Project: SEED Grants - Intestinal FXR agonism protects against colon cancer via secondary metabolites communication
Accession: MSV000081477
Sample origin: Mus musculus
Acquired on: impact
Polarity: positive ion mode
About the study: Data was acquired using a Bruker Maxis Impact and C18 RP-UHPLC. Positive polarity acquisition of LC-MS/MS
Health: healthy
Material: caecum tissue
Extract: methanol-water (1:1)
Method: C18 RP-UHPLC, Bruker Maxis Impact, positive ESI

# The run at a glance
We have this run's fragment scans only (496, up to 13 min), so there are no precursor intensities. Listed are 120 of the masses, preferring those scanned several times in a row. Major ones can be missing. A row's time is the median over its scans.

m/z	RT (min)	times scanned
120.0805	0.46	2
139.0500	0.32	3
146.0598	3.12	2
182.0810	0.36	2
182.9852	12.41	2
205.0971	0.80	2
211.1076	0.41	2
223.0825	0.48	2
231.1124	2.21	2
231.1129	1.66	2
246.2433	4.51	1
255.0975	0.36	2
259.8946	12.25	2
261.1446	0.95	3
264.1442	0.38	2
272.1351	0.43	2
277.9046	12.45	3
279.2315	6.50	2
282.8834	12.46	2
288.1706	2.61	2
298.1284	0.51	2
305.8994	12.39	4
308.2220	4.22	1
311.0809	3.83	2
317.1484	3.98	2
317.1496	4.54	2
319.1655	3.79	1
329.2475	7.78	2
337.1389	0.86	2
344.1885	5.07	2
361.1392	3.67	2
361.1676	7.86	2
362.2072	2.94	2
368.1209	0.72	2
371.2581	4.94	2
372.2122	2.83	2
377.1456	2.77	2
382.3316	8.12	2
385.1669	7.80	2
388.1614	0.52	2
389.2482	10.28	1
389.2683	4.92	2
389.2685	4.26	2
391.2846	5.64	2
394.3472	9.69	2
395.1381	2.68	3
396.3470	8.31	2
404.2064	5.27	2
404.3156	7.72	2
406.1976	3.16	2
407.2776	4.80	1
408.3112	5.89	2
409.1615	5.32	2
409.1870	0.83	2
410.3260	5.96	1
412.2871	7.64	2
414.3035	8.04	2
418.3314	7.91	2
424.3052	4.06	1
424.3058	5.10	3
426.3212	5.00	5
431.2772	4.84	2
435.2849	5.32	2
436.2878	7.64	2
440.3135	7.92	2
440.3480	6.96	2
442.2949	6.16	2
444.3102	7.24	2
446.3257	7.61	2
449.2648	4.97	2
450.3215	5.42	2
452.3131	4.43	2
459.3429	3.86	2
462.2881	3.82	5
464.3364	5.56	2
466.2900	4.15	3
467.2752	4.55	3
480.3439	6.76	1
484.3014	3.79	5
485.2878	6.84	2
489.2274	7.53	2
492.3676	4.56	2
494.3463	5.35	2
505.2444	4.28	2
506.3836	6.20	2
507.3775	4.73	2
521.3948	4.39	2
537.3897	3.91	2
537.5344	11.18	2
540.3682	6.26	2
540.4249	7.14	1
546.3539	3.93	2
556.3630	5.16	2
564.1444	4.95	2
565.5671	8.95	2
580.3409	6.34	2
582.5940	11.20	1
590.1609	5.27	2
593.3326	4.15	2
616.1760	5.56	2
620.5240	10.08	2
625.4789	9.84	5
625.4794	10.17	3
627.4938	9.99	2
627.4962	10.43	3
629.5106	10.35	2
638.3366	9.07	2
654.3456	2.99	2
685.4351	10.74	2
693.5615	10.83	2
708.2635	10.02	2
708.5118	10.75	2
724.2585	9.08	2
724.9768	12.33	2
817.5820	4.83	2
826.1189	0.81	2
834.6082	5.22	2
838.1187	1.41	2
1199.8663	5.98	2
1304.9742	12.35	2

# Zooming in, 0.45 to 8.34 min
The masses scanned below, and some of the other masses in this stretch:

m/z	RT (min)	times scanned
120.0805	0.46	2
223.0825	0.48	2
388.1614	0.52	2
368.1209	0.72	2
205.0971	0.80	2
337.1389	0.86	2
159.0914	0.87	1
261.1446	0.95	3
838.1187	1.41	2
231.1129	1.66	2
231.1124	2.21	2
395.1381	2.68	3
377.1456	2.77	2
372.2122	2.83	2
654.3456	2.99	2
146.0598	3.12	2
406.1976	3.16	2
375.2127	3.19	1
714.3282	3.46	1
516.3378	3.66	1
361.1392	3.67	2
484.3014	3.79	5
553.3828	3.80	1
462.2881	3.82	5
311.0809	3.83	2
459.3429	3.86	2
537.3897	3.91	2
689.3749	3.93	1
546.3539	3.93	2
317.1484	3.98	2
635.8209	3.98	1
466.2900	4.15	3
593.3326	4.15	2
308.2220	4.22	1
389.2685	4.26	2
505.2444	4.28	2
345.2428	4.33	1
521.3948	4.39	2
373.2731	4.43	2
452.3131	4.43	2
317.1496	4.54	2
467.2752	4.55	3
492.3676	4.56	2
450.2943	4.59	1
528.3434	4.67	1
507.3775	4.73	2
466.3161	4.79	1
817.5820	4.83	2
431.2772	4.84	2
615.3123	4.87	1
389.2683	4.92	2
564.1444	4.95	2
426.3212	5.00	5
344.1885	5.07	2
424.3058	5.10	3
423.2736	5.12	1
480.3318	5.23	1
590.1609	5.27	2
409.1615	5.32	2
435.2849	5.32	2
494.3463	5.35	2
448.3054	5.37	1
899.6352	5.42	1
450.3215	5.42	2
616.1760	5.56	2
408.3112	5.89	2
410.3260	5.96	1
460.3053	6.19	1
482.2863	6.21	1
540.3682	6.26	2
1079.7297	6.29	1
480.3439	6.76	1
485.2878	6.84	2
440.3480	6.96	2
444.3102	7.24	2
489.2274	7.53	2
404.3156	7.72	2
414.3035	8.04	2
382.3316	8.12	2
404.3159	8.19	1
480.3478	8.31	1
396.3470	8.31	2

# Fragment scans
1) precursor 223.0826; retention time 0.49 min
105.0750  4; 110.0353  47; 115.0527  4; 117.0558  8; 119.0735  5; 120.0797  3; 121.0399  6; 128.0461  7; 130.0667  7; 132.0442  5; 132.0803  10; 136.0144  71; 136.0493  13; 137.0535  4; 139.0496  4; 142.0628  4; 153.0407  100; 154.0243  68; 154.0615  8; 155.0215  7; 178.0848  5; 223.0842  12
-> Likely formula C9H10N4O3 ([M+H]+, ion C9H11N4O3+). Estimated probability 0.97.
Peaks:
- 223.0842 = precursor
- 154.0615 = C6H8N3O2+ (loss of C3H3NO)
- 154.0243 = C5H4N3O3+ (loss of C4H7N)
- 153.0407 = C5H5N4O2+ (loss of C4H6O)
- 136.0493 = C6H6N3O+ (loss of C3H5NO2)
- 132.0442 = C8H6NO+ (loss of CH5N3O2)
- 121.0399 = C6H5N2O+ (loss of C3H6N2O2)
- 110.0353 = C4H4N3O+ (loss of C5H7NO2)

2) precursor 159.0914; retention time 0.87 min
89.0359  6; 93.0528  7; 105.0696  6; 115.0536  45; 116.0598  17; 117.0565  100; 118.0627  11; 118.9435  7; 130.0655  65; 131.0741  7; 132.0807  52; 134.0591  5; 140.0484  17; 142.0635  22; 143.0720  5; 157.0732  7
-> Likely formula C10H10N2 ([M+H]+, ion C10H11N2+). Estimated probability 0.93.
Peaks:
- 132.0807 = C9H10N+ (loss of HCN)
- 130.0655 = C9H8N+ (loss of CH3N)
- 117.0565 = C8H7N+•
- 115.0536 = C9H7+ (loss of CH4N2)
- 105.0696 = C8H9+ (loss of C2H2N2)
Possible structures for C10H10N2 [M+H]+ (probability):
- 1,2,3,4-tetrahydropyrrolo[2,3-b]indole, c1ccc2c3c([nH]c2c1)NCC3 (39%)
- 3-(aziridin-2-yl)-1H-indole, c1ccc2c(C3CN3)c[nH]c2c1 (10%)
- 2-(1H-indol-3-yl)ethanimine, N=CCc1c[nH]c2ccccc12 (6%)
- something else (45%)

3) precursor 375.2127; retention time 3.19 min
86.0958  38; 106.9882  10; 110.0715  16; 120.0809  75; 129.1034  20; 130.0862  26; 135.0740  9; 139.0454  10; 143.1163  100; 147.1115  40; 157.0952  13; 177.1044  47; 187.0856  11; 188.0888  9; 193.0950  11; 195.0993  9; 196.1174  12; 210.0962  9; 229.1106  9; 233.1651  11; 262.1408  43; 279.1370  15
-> Fragments with one fitting formula: 130.0862 C6H12NO2+, 120.0809 C8H10N+, 110.0715 C5H8N3+, 86.0958 C5H12N+. Commonly read as 120.0809 (phenylalanine immonium), 110.0715 (histidine immonium), 86.0958 (leucine or isoleucine immonium), though other structures fit.

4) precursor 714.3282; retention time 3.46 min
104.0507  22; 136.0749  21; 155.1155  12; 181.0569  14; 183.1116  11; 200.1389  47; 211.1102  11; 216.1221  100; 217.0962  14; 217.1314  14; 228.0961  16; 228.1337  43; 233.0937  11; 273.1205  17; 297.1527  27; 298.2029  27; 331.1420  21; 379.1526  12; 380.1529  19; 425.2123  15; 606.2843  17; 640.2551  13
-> Fragments with one fitting formula: 136.0749 C8H10NO+. Commonly read as 136.0749 (tyrosine immonium), though other structures fit.

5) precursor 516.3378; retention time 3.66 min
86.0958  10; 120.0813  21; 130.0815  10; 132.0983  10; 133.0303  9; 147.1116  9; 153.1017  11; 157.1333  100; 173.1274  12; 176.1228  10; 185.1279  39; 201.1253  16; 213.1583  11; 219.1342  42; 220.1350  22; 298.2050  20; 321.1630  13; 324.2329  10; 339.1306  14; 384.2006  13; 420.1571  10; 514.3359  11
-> Ion formula probably C24H46N5O7+. A better scan would help confirm this. Estimated probability 0.66.
Peaks:
- 384.2006 = C19H30NO7+ (loss of C5H16N4)
- 219.1342 = C9H19N2O4+
- 201.1253 = C12H15N3+•
- 185.1279 = C9H17N2O2+
- 173.1274 = C8H17N2O2+
- 157.1333 = C8H17N2O+
- 153.1017 = C8H13N2O+
- 147.1116 = C6H15N2O2+
- 120.0813 = C8H10N+
- 86.0958 = C5H12N+

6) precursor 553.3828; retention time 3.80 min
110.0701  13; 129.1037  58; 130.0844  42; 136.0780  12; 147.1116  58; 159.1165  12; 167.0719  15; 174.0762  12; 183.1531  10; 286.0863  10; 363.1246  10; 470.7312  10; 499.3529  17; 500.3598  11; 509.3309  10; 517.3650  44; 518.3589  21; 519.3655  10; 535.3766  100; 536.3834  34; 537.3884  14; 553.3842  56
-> Ion formula probably C30H53N2O7+.

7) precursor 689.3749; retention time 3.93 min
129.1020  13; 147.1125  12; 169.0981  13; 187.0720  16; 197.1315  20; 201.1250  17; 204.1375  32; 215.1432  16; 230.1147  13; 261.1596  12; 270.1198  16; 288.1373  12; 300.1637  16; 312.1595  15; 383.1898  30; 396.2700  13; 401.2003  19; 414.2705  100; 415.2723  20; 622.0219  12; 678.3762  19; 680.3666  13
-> Fragments with one fitting formula: 147.1125 C6H15N2O2+, 129.1020 C6H13N2O+.

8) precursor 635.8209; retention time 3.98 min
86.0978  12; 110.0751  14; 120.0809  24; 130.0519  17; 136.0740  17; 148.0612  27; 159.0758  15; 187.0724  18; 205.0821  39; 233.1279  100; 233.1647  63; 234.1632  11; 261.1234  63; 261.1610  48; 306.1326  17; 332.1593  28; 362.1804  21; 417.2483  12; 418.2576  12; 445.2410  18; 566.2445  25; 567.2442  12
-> Fragments with one fitting formula: 159.0758 C6H11N2O3+, 148.0612 C6H6N5+, 120.0809 C8H10N+. Commonly read as 120.0809 (phenylalanine immonium), though other structures fit.

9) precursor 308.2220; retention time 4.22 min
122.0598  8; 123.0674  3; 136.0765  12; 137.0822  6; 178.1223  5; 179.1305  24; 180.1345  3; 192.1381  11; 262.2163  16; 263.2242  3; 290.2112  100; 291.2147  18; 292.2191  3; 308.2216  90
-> Likely formula C18H29NO3 ([M+H]+, ion C18H30NO3+). Estimated probability 1.00.
Peaks:
- 308.2216 = precursor
- 290.2112 = C18H28NO2+ (loss of H2O)
- 262.2163 = C17H28NO+ (loss of CH2O2)
- 192.1381 = C12H18NO+ (loss of C6H12O2)
- 179.1305 = C11H17NO+•
- 178.1223 = C11H16NO+ (loss of C7H14O2)
- 122.0598 = C7H8NO+ (loss of C11H22O2)

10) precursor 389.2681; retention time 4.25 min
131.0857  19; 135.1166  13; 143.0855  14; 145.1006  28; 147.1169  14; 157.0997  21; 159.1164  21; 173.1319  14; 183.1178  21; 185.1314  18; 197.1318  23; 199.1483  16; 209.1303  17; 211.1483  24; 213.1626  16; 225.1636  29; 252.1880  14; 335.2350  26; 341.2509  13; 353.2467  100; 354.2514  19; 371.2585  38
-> [M+H-2H2O]+, C24H40O6, C1(O)CC2C(C(O)C(O)C3CC(O)CCC32C)C2CCC(C(C)CCC(=O)O)C12C, 3alpha,6beta,7beta,12alpha-Tetrahydroxy-5beta-cholan-24-oic Acid [level 2].
Peaks:
- 371.2585 = C24H35O3+ (loss of H2O)
- 353.2467 = C24H33O2+ (loss of 2 H2O)
- 225.1636 = C17H21+ (loss of C7H16O4)
- 213.1626 = C16H21+ (loss of C8H16O4)
- 211.1483 = C16H19+ (loss of C8H18O4)
- 199.1483 = C15H19+ (loss of C9H18O4)
- 197.1318 = C15H17+ (loss of C9H20O4)
- 185.1314 = C14H17+
- 173.1319 = C13H17+
- 159.1164 = C12H15+
- 147.1169 = C11H15+
- 145.1006 = C11H13+
- 143.0855 = C11H11+
- 135.1166 = C10H15+
- 131.0857 = C10H11+

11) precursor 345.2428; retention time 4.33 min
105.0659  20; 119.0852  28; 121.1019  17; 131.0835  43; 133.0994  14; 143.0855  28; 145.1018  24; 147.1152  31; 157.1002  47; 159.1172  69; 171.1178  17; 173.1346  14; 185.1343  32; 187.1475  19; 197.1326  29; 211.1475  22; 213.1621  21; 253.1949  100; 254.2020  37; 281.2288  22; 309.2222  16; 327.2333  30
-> Composition C22H33O3+; not identified further. Estimated probability 1.00.
Peaks:
- 254.2020 = C19H26+•
- 253.1949 = C19H25+ (loss of C3H8O3)
- 211.1475 = C16H19+ (loss of C6H14O3)
- 197.1326 = C15H17+ (loss of C7H16O3)
- 187.1475 = C14H19+ (loss of C8H14O3)
- 159.1172 = C12H15+ (loss of C10H18O3)
- 157.1002 = C12H13+ (loss of C10H20O3)
- 145.1018 = C11H13+
- 143.0855 = C11H11+
- 121.1019 = C9H13+
- 119.0852 = C9H11+

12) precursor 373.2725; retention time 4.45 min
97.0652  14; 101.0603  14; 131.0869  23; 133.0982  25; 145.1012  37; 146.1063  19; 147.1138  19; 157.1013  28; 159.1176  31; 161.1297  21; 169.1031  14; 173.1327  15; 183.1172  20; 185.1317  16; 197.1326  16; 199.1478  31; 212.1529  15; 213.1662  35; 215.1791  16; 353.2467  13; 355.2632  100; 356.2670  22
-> Composition C24H37O3+; not identified further.

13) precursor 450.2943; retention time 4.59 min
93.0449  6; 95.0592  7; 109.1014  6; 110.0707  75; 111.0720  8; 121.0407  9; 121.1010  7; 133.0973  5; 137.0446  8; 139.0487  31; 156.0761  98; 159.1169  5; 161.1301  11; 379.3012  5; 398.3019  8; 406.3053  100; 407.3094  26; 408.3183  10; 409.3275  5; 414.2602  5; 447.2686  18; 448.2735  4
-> Ion formula probably C24H40N3O5+. Estimated probability 0.69.
Peaks:
- 406.3053 = C23H40N3O3+ (loss of CO2)
- 159.1169 = C12H15+
- 156.0761 = C6H10N3O2+
- 137.0446 = C4H9O5+
- 133.0973 = C5H13N2O2+
- 121.1010 = C9H13+
- 110.0707 = C5H8N3+
- 109.1014 = C8H13+
- 95.0592 = C5H7N2+
- 93.0449 = C5H5N2+

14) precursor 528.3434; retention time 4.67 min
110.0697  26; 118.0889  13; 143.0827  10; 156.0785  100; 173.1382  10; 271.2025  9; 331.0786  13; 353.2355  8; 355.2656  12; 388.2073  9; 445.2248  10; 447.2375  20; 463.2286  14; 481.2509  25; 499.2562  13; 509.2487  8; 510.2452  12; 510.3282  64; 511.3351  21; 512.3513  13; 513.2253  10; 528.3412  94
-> [M+H]+ of C30H45N3O5; a weak lead is CC(CCC(=O)NC(Cc1cnc[nH]1)C(=O)O)C1CCC2C3C(=O)CC4CC(O)CCC4(C)C3CCC12C or something close to it.

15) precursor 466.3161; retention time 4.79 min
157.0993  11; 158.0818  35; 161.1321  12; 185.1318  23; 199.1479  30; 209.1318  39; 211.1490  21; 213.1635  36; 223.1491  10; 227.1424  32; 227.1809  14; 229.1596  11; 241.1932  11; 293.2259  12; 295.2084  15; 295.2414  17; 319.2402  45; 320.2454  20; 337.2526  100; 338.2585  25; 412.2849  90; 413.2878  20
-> Level 3: C26H43NO6 | [M+H]+ | glycocholic acid or isomer | CC(CCC(=O)NCC(=O)O)C1CCC2C3C(O)CC4CC(O)CCC4(C)C3CC(O)C12C.
Peaks:
- 412.2849 = C26H38NO3+ (loss of 3 H2O)
- 337.2526 = C24H33O+
- 319.2402 = C24H31+
- 227.1424 = C16H19O+
- 213.1635 = C16H21+
- 209.1318 = C16H17+
- 199.1479 = C15H19+
- 185.1318 = C14H17+
- 161.1321 = C12H17+
- 158.0818 = C7H12NO3+

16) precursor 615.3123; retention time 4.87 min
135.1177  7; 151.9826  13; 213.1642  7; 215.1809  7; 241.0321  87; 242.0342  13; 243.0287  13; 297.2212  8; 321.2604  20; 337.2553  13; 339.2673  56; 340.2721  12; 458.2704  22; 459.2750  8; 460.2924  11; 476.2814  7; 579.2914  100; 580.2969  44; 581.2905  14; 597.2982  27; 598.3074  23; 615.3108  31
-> Likely formula C30H50N2O7S2 ([M+H]+, ion C30H51N2O7S2+). Estimated probability 0.91. Likely class: Steroids and steroid derivatives.
Peaks:
- 615.3108 = precursor
- 598.3074 = C30H50N2O6S2+•
- 579.2914 = C30H47N2O5S2+ (loss of 2 H2O)
- 476.2814 = C27H42NO4S+ (loss of C3H9NO3S)
- 458.2704 = C27H40NO3S+
- 339.2673 = C24H35O+
- 337.2553 = C21H37OS+
- 321.2604 = C21H37S+
- 297.2212 = C21H29O+
- 241.0321 = C14H9O2S+
- 213.1642 = C16H21+
Possible structures for C30H50N2O7S2 [M+H]+ (probability):
- CC(CCC(=O)NC(CSSCC(N)C(=O)O)C(=O)O)C1CCC2C3CCC4CC(O)CCC4(C)C3CC(O)C12C (in silico) (23%)
- something else (77%)

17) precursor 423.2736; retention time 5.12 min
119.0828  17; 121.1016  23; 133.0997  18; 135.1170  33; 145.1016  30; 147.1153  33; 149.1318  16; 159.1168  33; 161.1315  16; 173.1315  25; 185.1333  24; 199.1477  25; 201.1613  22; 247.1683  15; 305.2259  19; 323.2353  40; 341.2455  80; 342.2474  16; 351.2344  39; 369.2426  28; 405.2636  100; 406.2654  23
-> Likely formula C24H38O6 ([M+H]+, ion C24H39O6+). Estimated probability 0.91.
Peaks:
- 405.2636 = C24H37O5+ (loss of H2O)
- 369.2426 = C24H33O3+ (loss of 3 H2O)
- 323.2353 = C23H31O+
- 305.2259 = C23H29+
- 247.1683 = C16H23O2+ (loss of C8H16O4)
- 199.1477 = C15H19+
- 173.1315 = C13H17+
- 161.1315 = C12H17+
- 159.1168 = C12H15+
- 149.1318 = C11H17+
- 145.1016 = C11H13+
- 135.1170 = C10H15+
- 121.1016 = C9H13+

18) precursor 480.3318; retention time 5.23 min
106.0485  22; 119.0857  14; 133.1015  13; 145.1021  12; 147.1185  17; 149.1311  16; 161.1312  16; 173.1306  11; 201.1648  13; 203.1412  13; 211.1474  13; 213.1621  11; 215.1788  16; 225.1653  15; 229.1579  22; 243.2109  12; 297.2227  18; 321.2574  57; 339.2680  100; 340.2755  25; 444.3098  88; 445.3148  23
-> Likely formula C27H45NO6 ([M+H]+, ion C27H46NO6+). Estimated probability 0.98.
Peaks:
- 444.3098 = C27H42NO4+ (loss of 2 H2O)
- 340.2755 = C24H36O+•
- 339.2680 = C24H35O+
- 321.2574 = C24H33+
- 243.2109 = C18H27+
- 229.1579 = C16H21O+
- 215.1788 = C16H23+
- 211.1474 = C16H19+
- 161.1312 = C12H17+
- 133.1015 = C10H13+
- 119.0857 = C9H11+

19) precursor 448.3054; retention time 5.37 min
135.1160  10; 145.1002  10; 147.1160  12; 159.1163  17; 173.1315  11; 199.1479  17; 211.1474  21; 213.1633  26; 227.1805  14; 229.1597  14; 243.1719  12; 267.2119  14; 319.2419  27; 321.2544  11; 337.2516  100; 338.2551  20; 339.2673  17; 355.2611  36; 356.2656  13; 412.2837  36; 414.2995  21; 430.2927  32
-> Composition C26H42NO5+; not identified further. Estimated probability 1.00. Likely class: Steroids and steroid derivatives.
Peaks:
- 412.2837 = C26H38NO3+ (loss of 2 H2O)
- 355.2611 = C24H35O2+ (loss of C2H7NO3)
- 339.2673 = C24H35O+ (loss of C2H7NO4)
- 337.2516 = C24H33O+
- 319.2419 = C24H31+
- 213.1633 = C16H21+
- 211.1474 = C16H19+
- 199.1479 = C15H19+
- 173.1315 = C13H17+
- 159.1163 = C12H15+
- 147.1160 = C11H15+
- 145.1002 = C11H13+
- 135.1160 = C10H15+

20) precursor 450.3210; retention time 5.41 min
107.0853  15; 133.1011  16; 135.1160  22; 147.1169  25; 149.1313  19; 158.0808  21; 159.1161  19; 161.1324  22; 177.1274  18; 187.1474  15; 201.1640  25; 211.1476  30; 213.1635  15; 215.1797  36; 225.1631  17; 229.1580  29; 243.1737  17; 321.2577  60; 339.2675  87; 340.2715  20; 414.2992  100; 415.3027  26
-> Glycoursodeoxycholic acid, CC(CCC(=O)NCC(=O)O)C1CCC2C3C(O)CC4CC(O)CCC4(C)C3CCC12C or a close isomer (C26H43NO5, [M+H]+). Estimated probability 0.98.
Peaks:
- 414.2992 = C26H40NO3+ (loss of 2 H2O)
- 339.2675 = C24H35O+
- 321.2577 = C24H33+
- 243.1737 = C17H23O+
- 229.1580 = C16H21O+
- 225.1631 = C17H21+
- 215.1797 = C16H23+
- 213.1635 = C16H21+
- 211.1476 = C16H19+
- 201.1640 = C15H21+
- 187.1474 = C14H19+
- 177.1274 = C12H17O+
- 161.1324 = C12H17+
- 159.1161 = C12H15+
- 158.0808 = C7H12NO3+
- 149.1313 = C11H17+
- 147.1169 = C11H15+
- 135.1160 = C10H15+
- 133.1011 = C10H13+
- 107.0853 = C8H11+
Possible structures for C26H43NO5 [M+H]+ (probability):
- Glycoursodeoxycholic acid, CC(CCC(=O)NCC(=O)O)C1CCC2C3C(O)CC4CC(O)CCC4(C)C3CCC12C (41%)
- glycodeoxycholic acid, CC(CCC(=O)NCC(=O)O)C1CCC2C3CCC4CC(O)CCC4(C)C3CC(O)C12C (3%)
- something else (56%)

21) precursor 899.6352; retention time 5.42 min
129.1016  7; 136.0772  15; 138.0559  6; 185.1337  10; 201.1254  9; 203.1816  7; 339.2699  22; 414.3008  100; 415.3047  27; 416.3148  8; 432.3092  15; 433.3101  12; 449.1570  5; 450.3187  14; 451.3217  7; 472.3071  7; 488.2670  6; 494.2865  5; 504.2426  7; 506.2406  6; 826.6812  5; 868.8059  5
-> Appears at about the same time as scan 20, and together they fit one molecule, C26H43NO5, as [M+H]+ there and [2M+H]+ here. So this ion is probably C52H87N2O10+.
Peaks:
- 449.1570 = C26H25O7+
- 433.3101 = C30H41O2+
- 432.3092 = C26H42NO4+
- 416.3148 = C26H42NO3+
- 414.3008 = C26H40NO3+
- 129.1016 = C6H13N2O+

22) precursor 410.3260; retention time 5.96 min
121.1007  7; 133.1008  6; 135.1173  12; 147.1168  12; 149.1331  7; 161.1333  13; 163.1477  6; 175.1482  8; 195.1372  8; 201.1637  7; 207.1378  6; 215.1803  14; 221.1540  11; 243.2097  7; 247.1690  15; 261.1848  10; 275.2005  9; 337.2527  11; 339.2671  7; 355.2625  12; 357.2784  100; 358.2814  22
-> Composition C24H44NO4+; not identified further. Estimated probability 1.00.
Peaks:
- 357.2784 = C24H37O2+ (loss of 2 H2O + NH3)
- 339.2671 = C24H35O+
- 221.1540 = C14H21O2+ (loss of C10H23NO2)
- 207.1378 = C13H19O2+
- 201.1637 = C15H21+
- 195.1372 = C12H19O2+
- 175.1482 = C13H19+
- 163.1477 = C12H19+
- 149.1331 = C11H17+
- 147.1168 = C11H15+
- 135.1173 = C10H15+
- 133.1008 = C10H13+
- 121.1007 = C9H13+
Possible structures for C24H40O4 [M+NH4]+ (probability):
- Deoxycholic acid, CC(CCC(=O)O)C1CCC2C3CCC4CC(O)CCC4(C)C3CC(O)C12C (7%)
- Hyodeoxycholic acid, CC(CCC(=O)O)C1CCC2C3CC(O)C4CC(O)CCC4(C)C3CCC12C (5%)
- ChenoDeoxyCholic acid, CC(CCC(=O)O)C1CCC2C3C(O)CC4CC(O)CCC4(C)C3CCC12C (5%)
- something else (83%)

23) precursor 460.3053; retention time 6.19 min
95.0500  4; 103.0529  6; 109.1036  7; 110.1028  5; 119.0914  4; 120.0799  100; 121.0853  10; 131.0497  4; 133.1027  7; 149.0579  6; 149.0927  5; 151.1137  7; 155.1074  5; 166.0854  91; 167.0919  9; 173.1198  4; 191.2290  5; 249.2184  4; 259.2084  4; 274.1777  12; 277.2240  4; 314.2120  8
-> Likely formula C27H41NO5 ([M+H]+, ion C27H42NO5+). Estimated probability 0.93.
Peaks:
- 167.0919 = C6H15O5+
- 166.0854 = C9H12NO2+
- 120.0799 = C8H10N+

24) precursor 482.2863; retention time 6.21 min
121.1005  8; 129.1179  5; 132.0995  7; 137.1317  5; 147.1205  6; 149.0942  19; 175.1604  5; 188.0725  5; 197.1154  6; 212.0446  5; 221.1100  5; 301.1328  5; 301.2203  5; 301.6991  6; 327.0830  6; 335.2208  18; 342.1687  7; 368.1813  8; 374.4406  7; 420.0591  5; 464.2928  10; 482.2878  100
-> Elutes with scan 23, and together they fit one molecule, C27H41NO5, as [M+H]+ there and [M+Na]+ here. So this ion is probably C27H41NNaO5+.

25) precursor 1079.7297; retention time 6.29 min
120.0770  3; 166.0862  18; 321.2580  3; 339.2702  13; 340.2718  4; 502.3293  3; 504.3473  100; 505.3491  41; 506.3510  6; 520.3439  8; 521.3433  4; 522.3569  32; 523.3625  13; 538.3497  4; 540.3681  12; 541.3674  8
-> Composition C66H99N2O10+; not identified further. Estimated probability 0.98.
Peaks:
- 504.3473 = C33H46NO3+
- 166.0862 = C9H12NO2+

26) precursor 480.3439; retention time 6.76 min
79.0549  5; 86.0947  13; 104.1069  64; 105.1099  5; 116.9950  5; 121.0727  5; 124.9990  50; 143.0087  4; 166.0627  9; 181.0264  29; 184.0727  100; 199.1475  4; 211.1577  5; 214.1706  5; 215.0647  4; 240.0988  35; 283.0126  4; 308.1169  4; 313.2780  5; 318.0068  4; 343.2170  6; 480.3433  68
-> Likely formula C24H50NO6P ([M+H]+, ion C24H51NO6P+). Estimated probability 0.95. Likely class: Glycerophospholipids.
Peaks:
- 480.3433 = precursor
- 240.0988 = C8H19NO5P+
- 199.1475 = C15H19+
- 184.0727 = C5H15NO4P+
- 181.0264 = C5H10O5P+
- 166.0627 = C5H13NO3P+
- 124.9990 = C2H6O4P+
- 104.1069 = C5H14NO+
- 79.0549 = C6H7+

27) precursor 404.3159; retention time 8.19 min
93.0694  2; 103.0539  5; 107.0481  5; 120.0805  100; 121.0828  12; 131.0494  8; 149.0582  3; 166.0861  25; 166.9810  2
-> Neutral formula C25H41NO3 ([M+H]+); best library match Phe-C16:0, SMILES CCCCCCCCCCCCCCCC(=O)NC(Cc1ccccc1)C(=O)O. The spectrum does not separate it from FA 16:0 amide of phenylalanine.
Peaks:
- 166.0861 = C9H12NO2+
- 131.0494 = C9H7O+
- 120.0805 = C8H10N+
- 107.0481 = C7H7O+
- 103.0539 = C8H7+

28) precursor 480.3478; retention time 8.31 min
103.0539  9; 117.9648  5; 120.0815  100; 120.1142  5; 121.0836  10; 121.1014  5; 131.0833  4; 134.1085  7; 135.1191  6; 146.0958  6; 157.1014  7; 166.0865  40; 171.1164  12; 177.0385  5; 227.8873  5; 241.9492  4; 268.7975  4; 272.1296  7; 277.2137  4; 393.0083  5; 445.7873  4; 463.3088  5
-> Ion formula probably C31H46NO3+.

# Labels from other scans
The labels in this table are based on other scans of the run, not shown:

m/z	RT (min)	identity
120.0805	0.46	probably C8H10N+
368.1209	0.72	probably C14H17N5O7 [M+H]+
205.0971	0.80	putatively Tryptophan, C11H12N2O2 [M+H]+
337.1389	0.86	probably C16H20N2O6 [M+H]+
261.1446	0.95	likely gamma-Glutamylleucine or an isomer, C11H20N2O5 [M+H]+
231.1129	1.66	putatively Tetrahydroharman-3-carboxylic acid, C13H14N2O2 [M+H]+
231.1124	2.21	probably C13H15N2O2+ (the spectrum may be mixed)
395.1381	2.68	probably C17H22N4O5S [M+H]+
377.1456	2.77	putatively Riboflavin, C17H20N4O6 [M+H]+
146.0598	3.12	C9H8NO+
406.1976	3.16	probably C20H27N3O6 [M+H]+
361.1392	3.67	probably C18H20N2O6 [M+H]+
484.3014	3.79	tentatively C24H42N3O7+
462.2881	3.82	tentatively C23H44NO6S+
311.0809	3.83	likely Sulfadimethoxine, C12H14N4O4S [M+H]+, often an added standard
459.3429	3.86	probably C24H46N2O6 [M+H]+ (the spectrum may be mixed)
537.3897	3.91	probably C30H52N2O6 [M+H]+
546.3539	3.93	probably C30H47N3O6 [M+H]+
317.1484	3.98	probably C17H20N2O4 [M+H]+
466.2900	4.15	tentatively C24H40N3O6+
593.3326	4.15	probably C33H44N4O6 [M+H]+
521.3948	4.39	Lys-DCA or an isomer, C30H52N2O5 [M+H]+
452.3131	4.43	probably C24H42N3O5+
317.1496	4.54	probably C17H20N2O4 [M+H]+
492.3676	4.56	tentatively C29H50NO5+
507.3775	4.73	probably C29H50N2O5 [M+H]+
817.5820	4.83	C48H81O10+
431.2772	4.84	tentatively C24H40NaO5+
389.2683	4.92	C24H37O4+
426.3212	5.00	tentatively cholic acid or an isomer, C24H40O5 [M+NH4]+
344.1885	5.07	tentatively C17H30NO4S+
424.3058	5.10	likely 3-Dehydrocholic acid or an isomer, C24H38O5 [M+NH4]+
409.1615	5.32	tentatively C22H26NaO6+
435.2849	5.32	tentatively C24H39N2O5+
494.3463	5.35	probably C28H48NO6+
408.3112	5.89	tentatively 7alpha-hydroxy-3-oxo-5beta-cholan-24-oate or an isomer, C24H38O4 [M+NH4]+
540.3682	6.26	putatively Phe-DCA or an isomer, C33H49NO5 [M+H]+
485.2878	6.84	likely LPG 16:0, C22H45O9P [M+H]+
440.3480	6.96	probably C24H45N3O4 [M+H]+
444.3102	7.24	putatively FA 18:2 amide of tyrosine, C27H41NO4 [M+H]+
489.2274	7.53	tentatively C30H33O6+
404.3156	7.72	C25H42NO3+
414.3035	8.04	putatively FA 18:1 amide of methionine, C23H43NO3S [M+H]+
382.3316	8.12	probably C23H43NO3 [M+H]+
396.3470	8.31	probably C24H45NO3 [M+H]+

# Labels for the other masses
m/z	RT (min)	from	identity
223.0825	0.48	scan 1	probably C9H10N4O3 [M+H]+
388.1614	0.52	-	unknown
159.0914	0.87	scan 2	probably C10H10N2 [M+H]+
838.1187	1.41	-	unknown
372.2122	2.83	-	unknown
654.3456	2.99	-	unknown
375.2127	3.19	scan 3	unknown
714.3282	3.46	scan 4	unknown
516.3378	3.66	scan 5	tentatively C24H46N5O7+
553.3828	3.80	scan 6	tentatively C30H53N2O7+
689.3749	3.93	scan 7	unknown
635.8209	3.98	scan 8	unknown
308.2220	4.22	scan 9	probably C18H29NO3 [M+H]+
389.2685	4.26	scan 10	putatively 3alpha,6beta,7beta,12alpha-Tetrahydroxy-5beta-cholan-24-oic Acid, C24H40O6 [M+H-2H2O]+
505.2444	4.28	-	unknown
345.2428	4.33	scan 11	C22H33O3+
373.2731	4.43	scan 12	probably C24H37O3+
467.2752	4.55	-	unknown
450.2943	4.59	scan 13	tentatively C24H40N3O5+
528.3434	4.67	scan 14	tentatively CC(CCC(=O)NC(Cc1cnc[nH]1)C(=O)O)C1CCC2C3C(=O)CC4CC(O)CCC4(C)C3CCC12C or an isomer, C30H45N3O5 [M+H]+
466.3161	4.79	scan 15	tentatively glycocholic acid or an isomer, C26H43NO6 [M+H]+
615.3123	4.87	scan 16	probably C30H50N2O7S2 [M+H]+
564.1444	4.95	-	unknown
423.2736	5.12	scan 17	probably C24H38O6 [M+H]+
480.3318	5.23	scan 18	probably C27H45NO6 [M+H]+
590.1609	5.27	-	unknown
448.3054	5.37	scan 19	C26H42NO5+
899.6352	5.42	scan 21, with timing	probably [2M+H]+ of the molecule that gives 450.3215 (Glycoursodeoxycholic acid or an isomer)
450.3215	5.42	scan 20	Glycoursodeoxycholic acid or an isomer, C26H43NO5 [M+H]+
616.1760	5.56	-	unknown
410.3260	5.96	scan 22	C24H44NO4+
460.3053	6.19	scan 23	probably C27H41NO5 [M+H]+
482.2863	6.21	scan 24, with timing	probably [M+Na]+ of the molecule that gives 460.3053 (C27H41NO5)
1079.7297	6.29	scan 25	C66H99N2O10+
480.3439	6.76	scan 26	probably C24H50NO6P [M+H]+
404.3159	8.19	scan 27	putatively Phe-C16:0 or an isomer, C25H41NO3 [M+H]+
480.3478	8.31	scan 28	tentatively C31H46NO3+

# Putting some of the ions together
- At 5.42 min, 2 masses probably come from one molecule, Glycoursodeoxycholic acid or an isomer (C26H43NO5): 450.3215 [M+H]+ and 899.6352 [2M+H]+.
- At 6.19 min, 2 masses probably come from one molecule, C27H41NO5: 460.3053 [M+H]+ and 482.2863 [M+Na]+.